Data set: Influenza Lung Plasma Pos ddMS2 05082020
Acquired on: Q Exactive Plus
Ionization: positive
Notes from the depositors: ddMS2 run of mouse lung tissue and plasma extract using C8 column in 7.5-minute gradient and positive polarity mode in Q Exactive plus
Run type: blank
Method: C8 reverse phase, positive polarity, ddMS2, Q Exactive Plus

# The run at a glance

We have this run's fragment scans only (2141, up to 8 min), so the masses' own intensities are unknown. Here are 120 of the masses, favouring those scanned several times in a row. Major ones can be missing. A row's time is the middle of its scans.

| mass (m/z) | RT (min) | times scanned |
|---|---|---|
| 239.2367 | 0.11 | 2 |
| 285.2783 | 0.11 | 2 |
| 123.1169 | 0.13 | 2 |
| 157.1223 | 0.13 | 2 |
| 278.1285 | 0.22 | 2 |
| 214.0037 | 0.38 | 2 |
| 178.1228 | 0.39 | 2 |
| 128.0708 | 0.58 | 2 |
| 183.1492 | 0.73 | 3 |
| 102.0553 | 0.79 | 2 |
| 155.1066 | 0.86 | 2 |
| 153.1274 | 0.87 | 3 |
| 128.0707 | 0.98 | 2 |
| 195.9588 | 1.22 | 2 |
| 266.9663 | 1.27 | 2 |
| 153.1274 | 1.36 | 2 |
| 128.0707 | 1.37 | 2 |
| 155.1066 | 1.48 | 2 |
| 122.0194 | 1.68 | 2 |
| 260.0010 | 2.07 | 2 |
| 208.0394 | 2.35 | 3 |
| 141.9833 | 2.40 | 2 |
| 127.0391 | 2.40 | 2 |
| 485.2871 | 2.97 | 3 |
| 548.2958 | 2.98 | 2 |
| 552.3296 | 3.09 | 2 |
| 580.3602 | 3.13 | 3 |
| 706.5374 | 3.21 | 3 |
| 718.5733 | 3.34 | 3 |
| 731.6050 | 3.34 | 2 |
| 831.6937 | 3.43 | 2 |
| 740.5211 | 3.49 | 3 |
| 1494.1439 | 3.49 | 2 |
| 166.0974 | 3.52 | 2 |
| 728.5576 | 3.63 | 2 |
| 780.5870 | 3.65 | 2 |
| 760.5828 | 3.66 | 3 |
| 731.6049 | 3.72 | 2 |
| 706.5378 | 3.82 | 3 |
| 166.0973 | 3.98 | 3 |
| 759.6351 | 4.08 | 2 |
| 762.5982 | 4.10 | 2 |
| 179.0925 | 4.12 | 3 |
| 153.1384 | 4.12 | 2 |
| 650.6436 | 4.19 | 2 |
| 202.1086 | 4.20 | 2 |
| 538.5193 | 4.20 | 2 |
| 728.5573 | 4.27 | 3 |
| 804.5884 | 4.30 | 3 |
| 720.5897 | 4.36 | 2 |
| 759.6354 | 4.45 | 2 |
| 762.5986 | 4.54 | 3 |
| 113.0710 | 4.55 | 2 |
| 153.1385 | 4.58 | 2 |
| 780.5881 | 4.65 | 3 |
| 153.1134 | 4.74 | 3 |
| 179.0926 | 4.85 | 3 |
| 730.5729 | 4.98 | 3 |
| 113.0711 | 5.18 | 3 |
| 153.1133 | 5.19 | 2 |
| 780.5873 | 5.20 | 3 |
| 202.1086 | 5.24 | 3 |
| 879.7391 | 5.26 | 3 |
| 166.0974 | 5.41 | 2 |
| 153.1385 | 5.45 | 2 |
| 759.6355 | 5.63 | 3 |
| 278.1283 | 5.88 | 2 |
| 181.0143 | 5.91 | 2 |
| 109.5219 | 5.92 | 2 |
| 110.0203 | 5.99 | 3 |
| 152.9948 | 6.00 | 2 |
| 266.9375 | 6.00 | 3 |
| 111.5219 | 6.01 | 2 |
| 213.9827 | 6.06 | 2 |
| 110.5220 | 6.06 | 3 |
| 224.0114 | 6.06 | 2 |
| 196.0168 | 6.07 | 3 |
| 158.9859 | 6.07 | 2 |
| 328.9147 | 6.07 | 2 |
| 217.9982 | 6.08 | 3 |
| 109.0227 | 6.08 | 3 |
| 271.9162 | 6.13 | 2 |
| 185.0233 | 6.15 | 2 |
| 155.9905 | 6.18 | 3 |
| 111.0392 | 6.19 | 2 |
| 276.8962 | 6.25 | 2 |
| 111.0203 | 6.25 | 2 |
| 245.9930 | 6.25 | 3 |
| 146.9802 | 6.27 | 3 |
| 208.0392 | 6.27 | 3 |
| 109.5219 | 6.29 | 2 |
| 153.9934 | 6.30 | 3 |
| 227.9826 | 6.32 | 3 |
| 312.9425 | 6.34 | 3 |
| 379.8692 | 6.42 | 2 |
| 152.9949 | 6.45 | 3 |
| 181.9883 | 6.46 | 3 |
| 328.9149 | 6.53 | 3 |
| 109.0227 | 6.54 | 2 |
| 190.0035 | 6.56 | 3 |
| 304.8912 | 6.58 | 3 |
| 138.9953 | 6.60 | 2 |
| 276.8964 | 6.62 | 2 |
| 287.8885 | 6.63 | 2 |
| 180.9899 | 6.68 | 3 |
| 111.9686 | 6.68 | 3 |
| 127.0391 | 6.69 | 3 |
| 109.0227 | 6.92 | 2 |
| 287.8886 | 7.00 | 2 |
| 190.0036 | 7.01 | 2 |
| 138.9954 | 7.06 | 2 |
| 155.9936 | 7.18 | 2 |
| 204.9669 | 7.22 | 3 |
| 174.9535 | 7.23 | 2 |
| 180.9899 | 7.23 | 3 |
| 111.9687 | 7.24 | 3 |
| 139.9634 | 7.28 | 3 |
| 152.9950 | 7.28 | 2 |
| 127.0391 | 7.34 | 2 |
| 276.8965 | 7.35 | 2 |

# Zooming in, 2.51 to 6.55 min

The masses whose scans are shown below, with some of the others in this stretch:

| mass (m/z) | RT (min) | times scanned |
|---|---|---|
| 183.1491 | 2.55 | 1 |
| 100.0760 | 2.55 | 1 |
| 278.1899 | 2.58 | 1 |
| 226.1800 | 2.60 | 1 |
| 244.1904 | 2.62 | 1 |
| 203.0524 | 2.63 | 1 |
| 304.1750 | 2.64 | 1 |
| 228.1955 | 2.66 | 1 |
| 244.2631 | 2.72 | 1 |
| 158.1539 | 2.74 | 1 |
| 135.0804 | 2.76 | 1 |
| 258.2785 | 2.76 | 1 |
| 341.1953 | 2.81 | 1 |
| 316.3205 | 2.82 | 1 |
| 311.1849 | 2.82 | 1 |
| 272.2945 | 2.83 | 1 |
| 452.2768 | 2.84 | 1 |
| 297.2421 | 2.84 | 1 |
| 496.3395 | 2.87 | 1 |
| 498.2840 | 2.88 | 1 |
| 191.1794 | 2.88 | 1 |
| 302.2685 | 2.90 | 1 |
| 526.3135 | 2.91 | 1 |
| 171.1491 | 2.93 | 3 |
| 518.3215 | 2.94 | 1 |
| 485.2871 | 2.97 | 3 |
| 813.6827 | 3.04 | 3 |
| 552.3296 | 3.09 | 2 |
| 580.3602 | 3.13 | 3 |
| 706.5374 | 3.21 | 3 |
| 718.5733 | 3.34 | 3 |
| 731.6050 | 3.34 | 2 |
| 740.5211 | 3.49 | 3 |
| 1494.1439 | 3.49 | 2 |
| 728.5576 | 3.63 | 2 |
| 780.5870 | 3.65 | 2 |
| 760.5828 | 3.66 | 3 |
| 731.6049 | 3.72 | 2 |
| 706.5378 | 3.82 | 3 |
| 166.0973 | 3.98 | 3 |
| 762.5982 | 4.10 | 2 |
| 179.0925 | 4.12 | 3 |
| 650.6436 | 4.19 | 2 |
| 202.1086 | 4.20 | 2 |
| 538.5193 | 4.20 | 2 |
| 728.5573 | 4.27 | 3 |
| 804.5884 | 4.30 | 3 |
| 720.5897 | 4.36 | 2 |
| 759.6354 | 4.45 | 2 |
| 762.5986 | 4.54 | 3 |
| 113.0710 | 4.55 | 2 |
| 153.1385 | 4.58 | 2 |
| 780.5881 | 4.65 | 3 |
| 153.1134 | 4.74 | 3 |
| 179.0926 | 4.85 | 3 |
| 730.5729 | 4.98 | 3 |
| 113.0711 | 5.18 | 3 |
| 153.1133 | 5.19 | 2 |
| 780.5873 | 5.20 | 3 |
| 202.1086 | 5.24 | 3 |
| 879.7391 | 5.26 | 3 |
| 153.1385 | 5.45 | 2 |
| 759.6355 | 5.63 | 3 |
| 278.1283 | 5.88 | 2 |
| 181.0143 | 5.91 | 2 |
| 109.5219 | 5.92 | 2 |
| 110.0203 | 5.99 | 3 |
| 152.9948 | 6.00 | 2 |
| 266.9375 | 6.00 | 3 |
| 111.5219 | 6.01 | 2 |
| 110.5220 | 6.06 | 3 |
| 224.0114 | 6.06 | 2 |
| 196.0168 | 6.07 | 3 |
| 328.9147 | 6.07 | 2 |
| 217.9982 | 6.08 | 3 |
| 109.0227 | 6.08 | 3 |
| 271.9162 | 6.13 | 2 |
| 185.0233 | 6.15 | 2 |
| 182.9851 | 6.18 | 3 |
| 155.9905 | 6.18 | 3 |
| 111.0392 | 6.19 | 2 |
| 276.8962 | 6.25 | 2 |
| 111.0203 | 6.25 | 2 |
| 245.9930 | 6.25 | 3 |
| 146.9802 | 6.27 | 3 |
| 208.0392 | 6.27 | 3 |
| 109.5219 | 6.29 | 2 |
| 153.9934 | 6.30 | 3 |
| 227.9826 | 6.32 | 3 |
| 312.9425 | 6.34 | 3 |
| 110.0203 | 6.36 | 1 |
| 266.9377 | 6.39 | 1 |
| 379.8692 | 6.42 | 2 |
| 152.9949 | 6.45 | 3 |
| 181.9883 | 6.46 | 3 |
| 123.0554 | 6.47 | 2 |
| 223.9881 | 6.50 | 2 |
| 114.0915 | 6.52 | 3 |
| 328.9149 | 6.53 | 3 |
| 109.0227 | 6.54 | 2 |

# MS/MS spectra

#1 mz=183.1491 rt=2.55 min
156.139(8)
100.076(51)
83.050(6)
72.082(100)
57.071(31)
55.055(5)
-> Ion formula C10H19N2O+; adduct and structure open. (p = 1.00).
Peaks: m/z 156.139 C9H18NO+ (HCN lost) | m/z 100.076 C5H10NO+ (C5H9N lost) | m/z 83.050 C5H7O+ | m/z 72.082 C4H10N+ | m/z 57.071 C4H9+ | m/z 55.055 C4H7+

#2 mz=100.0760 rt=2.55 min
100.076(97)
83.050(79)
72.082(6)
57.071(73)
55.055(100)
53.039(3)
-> Ion formula C5H10NO+; adduct and structure open. (p = 1.00).
Peaks: m/z 100.076 C5H10NO+ precursor | m/z 83.050 C5H7O+ (NH3 lost) | m/z 72.082 C4H10N+ (CO lost) | m/z 57.071 C4H9+ (HNCO lost) | m/z 55.055 C4H7+ (CH3NO lost)

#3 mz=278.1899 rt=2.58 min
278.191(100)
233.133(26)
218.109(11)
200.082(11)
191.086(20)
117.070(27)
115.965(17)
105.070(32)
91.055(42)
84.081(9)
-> Ion formula C20H24N+; adduct and structure open. (p = 1.00).
Peaks: m/z 278.191 C20H24N+ precursor | m/z 233.133 C18H17+ (C2H7N lost) | m/z 218.109 C17H14+• | m/z 191.086 C15H11+ (C5H13N lost) | m/z 117.070 C9H9+ | m/z 105.070 C8H9+ | m/z 91.055 C7H7+ | m/z 84.081 C5H10N+

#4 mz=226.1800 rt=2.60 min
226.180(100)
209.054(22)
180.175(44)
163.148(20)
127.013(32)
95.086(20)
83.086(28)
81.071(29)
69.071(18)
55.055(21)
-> Ion formula C13H24NO2+; adduct and structure open. (p = 0.99).
Peaks: m/z 226.180 C13H24NO2+ precursor | m/z 180.175 C12H22N+ (CH2O2 lost) | m/z 163.148 C12H19+ (CH5NO2 lost) | m/z 95.086 C7H11+ | m/z 83.086 C6H11+ | m/z 81.071 C6H9+ | m/z 69.071 C5H9+ | m/z 55.055 C4H7+

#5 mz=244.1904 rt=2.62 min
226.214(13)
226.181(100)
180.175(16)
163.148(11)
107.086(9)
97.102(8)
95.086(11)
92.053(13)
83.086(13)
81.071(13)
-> Likely formula C13H25NO3 ([M+H]+, ion C13H26NO3+). (p = 0.97).
Ranked candidates for C13H25NO3 [M+H]+: 13-amino-13-oxotridecanoic acid, NC(=O)CCCCCCCCCCCC(=O)O (in silico): 21% | other: 79%
Peaks: m/z 226.181 C13H24NO2+ (H2O lost) | m/z 180.175 C12H22N+ (CH2O2 + H2O lost) | m/z 163.148 C12H19+ | m/z 107.086 C8H11+ | m/z 97.102 C7H13+ | m/z 95.086 C7H11+ | m/z 83.086 C6H11+ | m/z 81.071 C6H9+

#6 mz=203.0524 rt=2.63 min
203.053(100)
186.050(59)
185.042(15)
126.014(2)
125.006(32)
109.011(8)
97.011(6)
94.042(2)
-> C12H10OS, seen as [M+H]+. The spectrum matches Diphenylsulfoxide, O=S(c1ccccc1)c1ccccc1 (MSI level 2).
Peaks: m/z 203.053 C12H11OS+ precursor | m/z 186.050 C12H10S+• | m/z 185.042 C12H9S+ (H2O lost) | m/z 125.006 C6H5OS+ from *S(=O)c1ccccc1 | m/z 109.011 C6H5S+ (C6H6O lost) | m/z 97.011 C5H5S+

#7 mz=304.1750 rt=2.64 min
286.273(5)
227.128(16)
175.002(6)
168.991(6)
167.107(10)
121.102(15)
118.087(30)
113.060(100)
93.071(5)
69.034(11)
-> Ion formula C14H26NO6+; adduct and structure open. (p = 0.99).
Peaks: m/z 167.107 C10H15O2+ | m/z 121.102 C9H13+ | m/z 113.060 C6H9O2+ | m/z 93.071 C7H9+ | m/z 69.034 C4H5O+

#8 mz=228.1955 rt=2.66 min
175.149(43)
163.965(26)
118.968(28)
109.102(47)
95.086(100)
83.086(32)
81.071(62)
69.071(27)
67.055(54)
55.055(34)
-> Ion formula C13H26NO2+; adduct and structure open. (p = 1.00).
Peaks: m/z 175.149 C13H19+ (2 H2O + NH3 lost) | m/z 109.102 C8H13+ | m/z 95.086 C7H11+ | m/z 83.086 C6H11+ | m/z 81.071 C6H9+ | m/z 69.071 C5H9+ | m/z 67.055 C5H7+ | m/z 55.055 C4H7+

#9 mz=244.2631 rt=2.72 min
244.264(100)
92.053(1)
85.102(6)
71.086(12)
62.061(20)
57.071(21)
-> Likely formula C15H33NO ([M+H]+, ion C15H34NO+). (p = 0.99).
Ranked candidates for C15H33NO [M+H]+: 2-(tridecan-2-ylamino)ethanol, CCCCCCCCCCCC(C)NCCO: 16% | other: 84%
Peaks: m/z 244.264 C15H34NO+ precursor | m/z 85.102 C6H13+ | m/z 71.086 C5H11+ | m/z 62.061 C2H8NO+ | m/z 57.071 C4H9+

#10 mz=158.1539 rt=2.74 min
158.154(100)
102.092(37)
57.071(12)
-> Likely formula C9H19NO ([M+H]+, ion C9H20NO+). (p = 0.98).
Peaks: m/z 158.154 C9H20NO+ precursor | m/z 102.092 C5H12NO+ (C4H8 lost) | m/z 57.071 C4H9+

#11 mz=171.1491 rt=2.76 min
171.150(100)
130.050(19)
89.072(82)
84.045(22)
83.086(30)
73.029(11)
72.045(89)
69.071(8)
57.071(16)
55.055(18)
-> Likely formula C9H18N2O ([M+H]+, ion C9H19N2O+). (p = 0.91).
Peaks: m/z 171.150 C9H19N2O+ precursor | m/z 89.072 C3H9N2O+ (C6H10 lost) | m/z 84.045 C4H6NO+ (C5H13N lost) | m/z 83.086 C6H11+ (C3H8N2O lost) | m/z 72.045 C3H6NO+ (C6H13N lost) | m/z 69.071 C5H9+ | m/z 57.071 C4H9+ | m/z 55.055 C4H7+

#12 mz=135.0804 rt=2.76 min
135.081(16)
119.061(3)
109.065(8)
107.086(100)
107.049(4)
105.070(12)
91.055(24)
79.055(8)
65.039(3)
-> Likely formula C9H10O ([M+H]+, ion C9H11O+). (p = 0.88). Class: Benzene and substituted derivatives.
Ranked candidates for C9H10O [M+H]+: 3,4-Dimethylbenzaldehyde, Cc1ccc(C=O)cc1C: 15% | 2,4-Dimethylbenzaldehyde, Cc1ccc(C=O)c(C)c1: 7% | 3,5-Dimethylbenzaldehyde, Cc1cc(C)cc(C=O)c1: 4% | other: 74%
Peaks: m/z 135.081 C9H11O+ precursor | m/z 109.065 C7H9O+ (C2H2 lost) | m/z 107.086 C8H11+ (CO lost) | m/z 107.049 C7H7O+ (C2H4 lost) | m/z 105.070 C8H9+ (CH2O lost) | m/z 91.055 C7H7+ (C2H4O lost) | m/z 79.055 C6H7+ (C3H4O lost)

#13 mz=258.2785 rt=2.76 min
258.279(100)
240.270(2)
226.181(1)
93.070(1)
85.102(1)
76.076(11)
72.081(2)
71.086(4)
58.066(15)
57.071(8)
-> Likely formula C16H35NO ([M+H]+, ion C16H36NO+). (p = 0.98).
Peaks: m/z 258.279 C16H36NO+ precursor | m/z 240.270 C16H34N+ (H2O lost) | m/z 85.102 C6H13+ | m/z 76.076 C3H10NO+ | m/z 72.081 C4H10N+ | m/z 71.086 C5H11+ | m/z 58.066 C3H8N+ | m/z 57.071 C4H9+

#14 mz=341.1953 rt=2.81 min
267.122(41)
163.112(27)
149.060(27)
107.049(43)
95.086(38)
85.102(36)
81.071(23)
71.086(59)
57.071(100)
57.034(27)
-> Ion formula C18H29O6+; adduct and structure open. (p = 0.93).
Peaks: m/z 163.112 C11H15O+ | m/z 149.060 C9H9O2+ | m/z 107.049 C7H7O+ | m/z 95.086 C7H11+ | m/z 85.102 C6H13+ | m/z 81.071 C6H9+ | m/z 71.086 C5H11+ | m/z 57.071 C4H9+ | m/z 57.034 C3H5O+

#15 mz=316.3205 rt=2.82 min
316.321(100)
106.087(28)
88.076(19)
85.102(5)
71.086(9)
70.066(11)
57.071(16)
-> Ion formula C19H42NO2+; adduct and structure open. (p = 1.00).
Peaks: m/z 316.321 C19H42NO2+ precursor | m/z 85.102 C6H13+ | m/z 71.086 C5H11+ | m/z 57.071 C4H9+

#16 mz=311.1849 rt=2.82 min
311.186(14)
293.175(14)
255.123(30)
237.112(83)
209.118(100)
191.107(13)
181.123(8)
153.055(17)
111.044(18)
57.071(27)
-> Ion formula C17H27O5+; adduct and structure open. (p = 0.99).
Peaks: m/z 311.186 C17H27O5+ precursor | m/z 293.175 C17H25O4+ (H2O lost) | m/z 255.123 C13H19O5+ (C4H8 lost) | m/z 237.112 C13H17O4+ (C4H10O lost) | m/z 209.118 C12H17O3+ | m/z 191.107 C12H15O2+ | m/z 181.123 C11H17O2+ | m/z 153.055 C8H9O3+ | m/z 111.044 C6H7O2+ | m/z 57.071 C4H9+

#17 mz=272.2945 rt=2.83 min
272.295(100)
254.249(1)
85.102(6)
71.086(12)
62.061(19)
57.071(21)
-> Likely formula C17H37NO ([M+H]+, ion C17H38NO+). (p = 0.99).
Ranked candidates for C17H37NO [M+H]+: CCCCCCCCCCCCCC(C)NCCO (in silico): 12% | 2-pentadecoxyethanamine, CCCCCCCCCCCCCCCOCCN: 10% | other: 78%
Peaks: m/z 272.295 C17H38NO+ precursor | m/z 85.102 C6H13+ | m/z 71.086 C5H11+ | m/z 62.061 C2H8NO+ | m/z 57.071 C4H9+

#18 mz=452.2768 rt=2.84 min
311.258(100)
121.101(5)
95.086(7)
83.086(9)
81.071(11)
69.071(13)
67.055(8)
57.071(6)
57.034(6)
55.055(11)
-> Level 3: LPE 16:1 | C21H42NO7P | [M+H]+.
Peaks: m/z 121.101 C9H13+ | m/z 95.086 C7H11+ | m/z 83.086 C6H11+ | m/z 81.071 C6H9+ | m/z 69.071 C5H9+ | m/z 67.055 C5H7+ | m/z 57.071 C4H9+ | m/z 57.034 C3H5O+ | m/z 55.055 C4H7+

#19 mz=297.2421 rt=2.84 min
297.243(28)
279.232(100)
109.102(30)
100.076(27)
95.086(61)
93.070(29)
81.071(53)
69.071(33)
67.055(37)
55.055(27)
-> Ion formula C18H33O3+; adduct and structure open. (p = 1.00).
Peaks: m/z 297.243 C18H33O3+ precursor | m/z 279.232 C18H31O2+ (H2O lost) | m/z 109.102 C8H13+ | m/z 95.086 C7H11+ | m/z 93.070 C7H9+ | m/z 81.071 C6H9+ | m/z 69.071 C5H9+ | m/z 67.055 C5H7+ | m/z 55.055 C4H7+

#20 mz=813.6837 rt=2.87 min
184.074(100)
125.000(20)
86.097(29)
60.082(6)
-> [M+H]+ of SM 42:2;O2, C47H93N2O6P (rule-based lipid annotation).
Peaks: m/z 184.074 C5H15NO4P+ | m/z 125.000 C2H6O4P+ | m/z 86.097 C5H12N+ | m/z 60.082 C3H10N+

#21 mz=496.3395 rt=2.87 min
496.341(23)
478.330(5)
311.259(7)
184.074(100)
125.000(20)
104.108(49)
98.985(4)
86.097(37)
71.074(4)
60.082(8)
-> lysophosphatidylcholine; LPC 16:0; C24H50NO7P; [M+H]+. The spectrum gives chain length, not branching or attachment site.
Peaks: m/z 496.341 C24H51NO7P+ precursor | m/z 478.330 C24H49NO6P+ (H2O lost) | m/z 311.259 C19H35O3+ | m/z 184.074 C5H15NO4P+ | m/z 125.000 C2H6O4P+ | m/z 104.108 C5H14NO+ | m/z 86.097 C5H12N+ | m/z 60.082 C3H10N+

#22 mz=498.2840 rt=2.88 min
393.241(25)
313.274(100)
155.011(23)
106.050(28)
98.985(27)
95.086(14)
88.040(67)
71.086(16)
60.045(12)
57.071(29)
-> [M+H]+ of LPS 16:0, C22H44NO9P. (p = 0.92).
Peaks: m/z 393.241 C19H38O6P+ | m/z 313.274 C19H37O3+ | m/z 155.011 C3H8O5P+ | m/z 106.050 C3H8NO3+ | m/z 98.985 H4O4P+ | m/z 95.086 C7H11+ | m/z 88.040 C3H6NO2+ | m/z 71.086 C5H11+ | m/z 60.045 C2H6NO+ | m/z 57.071 C4H9+

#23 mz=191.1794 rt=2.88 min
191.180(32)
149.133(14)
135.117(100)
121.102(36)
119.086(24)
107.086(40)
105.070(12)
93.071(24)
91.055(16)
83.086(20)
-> Ion formula C14H23+; adduct and structure open. (p = 1.00).
Peaks: m/z 191.180 C14H23+ precursor | m/z 149.133 C11H17+ (C3H6 lost) | m/z 135.117 C10H15+ (C4H8 lost) | m/z 121.102 C9H13+ (C5H10 lost) | m/z 119.086 C9H11+ (C5H12 lost) | m/z 107.086 C8H11+ (C6H12 lost) | m/z 105.070 C8H9+ (C6H14 lost) | m/z 93.071 C7H9+ (C7H14 lost) | m/z 91.055 C7H7+ | m/z 83.086 C6H11+

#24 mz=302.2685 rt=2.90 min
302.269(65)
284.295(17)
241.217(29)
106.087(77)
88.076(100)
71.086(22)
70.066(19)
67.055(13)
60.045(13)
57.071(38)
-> Level 3: related to the [M+H]+ ion of Lauryl diethanolamide, CCCCCCCCCCCC(=O)N(CCO)CCO, with +CH2 (+14.0157 Da). Ion C17H36NO3+, neutral C17H35NO3. Suggests one more CH2 (methylated form or homolog). The scaffold is a hypothesis.
Peaks: m/z 302.269 C17H36NO3+ precursor | m/z 241.217 C15H29O2+ (C2H7NO lost) | m/z 106.087 C4H12NO2+ | m/z 88.076 C4H10NO+ | m/z 71.086 C5H11+ | m/z 70.066 C4H8N+ | m/z 67.055 C5H7+ | m/z 60.045 C2H6NO+ | m/z 57.071 C4H9+

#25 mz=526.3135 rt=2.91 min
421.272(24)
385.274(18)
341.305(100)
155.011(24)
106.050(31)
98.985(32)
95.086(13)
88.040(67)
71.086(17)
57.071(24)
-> [M+H]+ of LPS 18:0, C24H48NO9P. (p = 0.95).
Peaks: m/z 421.272 C21H42O6P+ | m/z 385.274 C18H42O6P+ | m/z 341.305 C21H41O3+ | m/z 155.011 C3H8O5P+ | m/z 106.050 C3H8NO3+ | m/z 98.985 H4O4P+ | m/z 95.086 C7H11+ | m/z 88.040 C3H6NO2+ | m/z 71.086 C5H11+ | m/z 57.071 C4H9+

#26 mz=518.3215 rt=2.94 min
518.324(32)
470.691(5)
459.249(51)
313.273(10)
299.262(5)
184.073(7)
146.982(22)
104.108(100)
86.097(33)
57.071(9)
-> Appears at about the same time as scan 21, and the two masses fit one molecule, C24H50NO7P, as [M+H]+ there and [M+Na]+ here. [M+Na]+ of LPC 16:0, C24H50NO7P; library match, given at the level the spectrum supports.
Peaks: m/z 518.324 C24H50NNaO7P+ precursor | m/z 459.249 C21H41NaO7P+ (C3H9N lost) | m/z 146.982 C2H5NaO4P+ | m/z 104.108 C5H14NO+ | m/z 86.097 C5H12N+

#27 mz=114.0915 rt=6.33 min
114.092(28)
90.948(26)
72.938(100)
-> Best ion formula, uncertain: C6H12NO+. Much of the strong signal is not assigned to this ion.

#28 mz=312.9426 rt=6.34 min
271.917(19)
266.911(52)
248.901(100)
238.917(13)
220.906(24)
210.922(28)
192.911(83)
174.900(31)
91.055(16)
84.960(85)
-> Likely inorganic or metal-containing ion. (p = 0.80)

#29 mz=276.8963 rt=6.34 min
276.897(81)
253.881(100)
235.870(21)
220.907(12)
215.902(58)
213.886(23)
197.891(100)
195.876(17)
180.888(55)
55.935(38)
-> Likely inorganic or metal-containing ion. (p = 0.80)

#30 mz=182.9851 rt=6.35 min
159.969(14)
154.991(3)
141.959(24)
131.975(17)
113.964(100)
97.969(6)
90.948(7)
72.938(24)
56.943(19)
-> Likely inorganic or metal-containing ion. (p = 0.80)

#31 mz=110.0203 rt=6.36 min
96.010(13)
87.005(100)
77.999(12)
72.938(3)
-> Likely inorganic or metal-containing ion. (p = 0.92)

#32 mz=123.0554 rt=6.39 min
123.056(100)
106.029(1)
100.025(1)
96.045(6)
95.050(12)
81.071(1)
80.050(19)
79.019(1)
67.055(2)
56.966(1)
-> [M+H]+ of C6H6N2O; a weak lead is Nicotinamide, NC(=O)c1cccnc1 or something close to it. (p = 0.67).
Ranked candidates for C6H6N2O [M+H]+: Nicotinamide, NC(=O)c1cccnc1: 41% | other: 59%
Peaks: m/z 123.056 C6H7N2O+ precursor | m/z 106.029 C6H4NO+ (NH3 lost) | m/z 96.045 C5H6NO+ (HCN lost) | m/z 80.050 C5H6N+ (HNCO lost) | m/z 79.019 C5H3O+ (CH4N2 lost) | m/z 67.055 C5H7+ (CN2O lost)

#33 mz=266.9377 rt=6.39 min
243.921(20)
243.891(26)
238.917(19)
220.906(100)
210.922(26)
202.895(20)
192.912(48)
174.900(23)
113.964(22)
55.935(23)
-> Likely inorganic or metal-containing ion. (p = 0.80)

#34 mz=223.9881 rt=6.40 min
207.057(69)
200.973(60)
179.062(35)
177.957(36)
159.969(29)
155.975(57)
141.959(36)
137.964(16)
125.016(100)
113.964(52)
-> Likely inorganic or metal-containing ion. This scan alone may not settle the call. (p = 0.78)

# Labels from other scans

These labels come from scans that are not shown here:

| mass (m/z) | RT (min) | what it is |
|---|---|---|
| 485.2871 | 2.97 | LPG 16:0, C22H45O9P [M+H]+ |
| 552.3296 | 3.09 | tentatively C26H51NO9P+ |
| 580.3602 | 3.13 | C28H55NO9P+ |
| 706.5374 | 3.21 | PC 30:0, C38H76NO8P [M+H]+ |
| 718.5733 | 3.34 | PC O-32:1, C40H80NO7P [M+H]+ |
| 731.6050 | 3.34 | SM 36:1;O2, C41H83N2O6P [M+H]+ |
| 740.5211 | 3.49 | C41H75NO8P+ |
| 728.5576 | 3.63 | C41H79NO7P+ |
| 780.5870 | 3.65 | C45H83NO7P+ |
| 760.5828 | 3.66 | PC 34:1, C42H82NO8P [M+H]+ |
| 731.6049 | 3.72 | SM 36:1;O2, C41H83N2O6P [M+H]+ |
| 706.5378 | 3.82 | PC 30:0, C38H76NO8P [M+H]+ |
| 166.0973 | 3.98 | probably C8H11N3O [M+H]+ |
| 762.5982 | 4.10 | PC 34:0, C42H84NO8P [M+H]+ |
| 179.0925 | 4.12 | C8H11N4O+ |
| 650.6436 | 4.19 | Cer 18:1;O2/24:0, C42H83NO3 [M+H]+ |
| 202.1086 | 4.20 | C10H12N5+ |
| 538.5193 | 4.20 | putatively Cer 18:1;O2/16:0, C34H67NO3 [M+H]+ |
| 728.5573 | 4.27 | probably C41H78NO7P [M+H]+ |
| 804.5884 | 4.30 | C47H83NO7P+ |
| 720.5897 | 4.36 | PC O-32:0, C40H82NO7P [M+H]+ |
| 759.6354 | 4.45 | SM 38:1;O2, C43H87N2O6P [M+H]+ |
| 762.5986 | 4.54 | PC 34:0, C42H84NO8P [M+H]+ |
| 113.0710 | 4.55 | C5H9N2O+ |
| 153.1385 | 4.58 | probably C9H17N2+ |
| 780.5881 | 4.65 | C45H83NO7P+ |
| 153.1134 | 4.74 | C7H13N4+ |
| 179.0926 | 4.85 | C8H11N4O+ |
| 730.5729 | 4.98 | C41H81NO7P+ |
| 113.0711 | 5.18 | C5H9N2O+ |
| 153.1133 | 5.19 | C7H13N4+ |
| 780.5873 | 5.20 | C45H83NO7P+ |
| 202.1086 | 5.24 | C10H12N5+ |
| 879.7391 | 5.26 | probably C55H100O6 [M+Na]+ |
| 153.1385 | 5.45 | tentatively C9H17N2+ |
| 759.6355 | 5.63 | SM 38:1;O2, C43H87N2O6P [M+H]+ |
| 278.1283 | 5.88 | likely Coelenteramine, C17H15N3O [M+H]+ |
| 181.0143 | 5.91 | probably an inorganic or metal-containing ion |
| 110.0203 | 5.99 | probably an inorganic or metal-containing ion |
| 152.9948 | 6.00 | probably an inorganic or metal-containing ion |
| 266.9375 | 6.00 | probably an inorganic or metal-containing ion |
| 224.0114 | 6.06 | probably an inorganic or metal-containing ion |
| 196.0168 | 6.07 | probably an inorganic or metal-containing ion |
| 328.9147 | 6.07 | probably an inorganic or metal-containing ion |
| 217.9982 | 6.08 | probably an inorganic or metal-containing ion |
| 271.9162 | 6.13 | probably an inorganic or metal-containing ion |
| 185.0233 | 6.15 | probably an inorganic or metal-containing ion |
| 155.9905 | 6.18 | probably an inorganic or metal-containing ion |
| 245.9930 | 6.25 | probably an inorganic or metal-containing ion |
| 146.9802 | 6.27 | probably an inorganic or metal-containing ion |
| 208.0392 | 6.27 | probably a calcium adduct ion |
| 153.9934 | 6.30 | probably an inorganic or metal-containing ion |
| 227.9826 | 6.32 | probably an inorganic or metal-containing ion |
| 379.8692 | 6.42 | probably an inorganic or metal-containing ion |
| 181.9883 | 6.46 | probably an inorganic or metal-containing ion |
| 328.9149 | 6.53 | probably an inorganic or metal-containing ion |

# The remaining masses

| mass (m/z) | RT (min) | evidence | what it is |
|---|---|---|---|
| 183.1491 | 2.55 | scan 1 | C10H19N2O+ |
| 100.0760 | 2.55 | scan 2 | C5H10NO+ |
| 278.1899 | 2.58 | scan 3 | C20H24N+ |
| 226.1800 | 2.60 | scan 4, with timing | probably [M+H-H2O]+ of the molecule that gives 244.1904 (C13H25NO3) |
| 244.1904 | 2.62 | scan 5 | probably C13H25NO3 [M+H]+ |
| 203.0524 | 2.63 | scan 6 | putatively Diphenylsulfoxide, C12H10OS [M+H]+, usually a lab contaminant |
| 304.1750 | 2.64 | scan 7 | C14H26NO6+ |
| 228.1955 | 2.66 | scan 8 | C13H26NO2+ |
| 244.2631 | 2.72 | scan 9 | probably C15H33NO [M+H]+ |
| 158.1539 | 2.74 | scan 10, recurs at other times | probably C9H19NO [M+H]+ (perhaps background, or a peak's tail) |
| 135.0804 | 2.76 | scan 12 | probably C9H10O [M+H]+ |
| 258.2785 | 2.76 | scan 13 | probably C16H35NO [M+H]+ |
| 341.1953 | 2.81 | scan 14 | C18H29O6+ |
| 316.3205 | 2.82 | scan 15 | C19H42NO2+ |
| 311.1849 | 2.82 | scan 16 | C17H27O5+ |
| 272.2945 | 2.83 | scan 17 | probably C17H37NO [M+H]+ |
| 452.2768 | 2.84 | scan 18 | LPE 16:1, C21H42NO7P [M+H]+ |
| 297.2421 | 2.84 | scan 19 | C18H33O3+ |
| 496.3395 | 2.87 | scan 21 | LPC 16:0, C24H50NO7P [M+H]+ |
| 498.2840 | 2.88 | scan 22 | LPS 16:0, C22H44NO9P [M+H]+ |
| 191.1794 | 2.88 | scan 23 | C14H23+ |
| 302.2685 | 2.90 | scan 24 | probably C17H35NO3 [M+H]+ |
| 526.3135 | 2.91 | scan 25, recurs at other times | LPS 18:0, C24H48NO9P [M+H]+ (perhaps background, or a peak's tail) |
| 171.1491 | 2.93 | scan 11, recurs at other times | probably C9H18N2O [M+H]+ (perhaps background, or a peak's tail) |
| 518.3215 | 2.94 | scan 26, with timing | probably [M+Na]+ of the molecule that gives 496.3395 (LPC 16:0) |
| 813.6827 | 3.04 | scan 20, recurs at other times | SM 42:2;O2, C47H93N2O6P [M+H]+ (perhaps background, or a peak's tail) |
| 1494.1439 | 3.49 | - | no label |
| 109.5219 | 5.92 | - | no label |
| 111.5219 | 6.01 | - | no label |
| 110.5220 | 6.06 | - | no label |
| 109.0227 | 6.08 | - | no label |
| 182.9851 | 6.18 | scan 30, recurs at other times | probably an inorganic or metal-containing ion (perhaps background, or a peak's tail) |
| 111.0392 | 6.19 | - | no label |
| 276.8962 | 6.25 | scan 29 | probably an inorganic or metal-containing ion |
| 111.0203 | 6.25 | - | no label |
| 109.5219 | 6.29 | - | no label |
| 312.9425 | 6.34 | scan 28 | probably an inorganic or metal-containing ion |
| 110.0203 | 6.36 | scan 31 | probably an inorganic or metal-containing ion |
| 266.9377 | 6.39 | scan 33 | probably an inorganic or metal-containing ion |
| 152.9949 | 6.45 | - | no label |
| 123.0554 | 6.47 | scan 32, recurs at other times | tentatively Nicotinamide or an isomer, C6H6N2O [M+H]+ (perhaps background, or a peak's tail) |
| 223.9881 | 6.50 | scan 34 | probably an inorganic or metal-containing ion |
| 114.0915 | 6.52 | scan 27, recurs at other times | tentatively C6H12NO+ (the spectrum may be mixed) (perhaps background, or a peak's tail) |
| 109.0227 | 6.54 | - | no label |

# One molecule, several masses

- At 2.62 min, 2 masses probably come from one molecule, C13H25NO3: 244.1904 [M+H]+ and 226.1800 [M+H-H2O]+.
- At 2.87 min, 2 masses probably come from one molecule, LPC 16:0 (C24H50NO7P): 496.3395 [M+H]+ and 518.3215 [M+Na]+.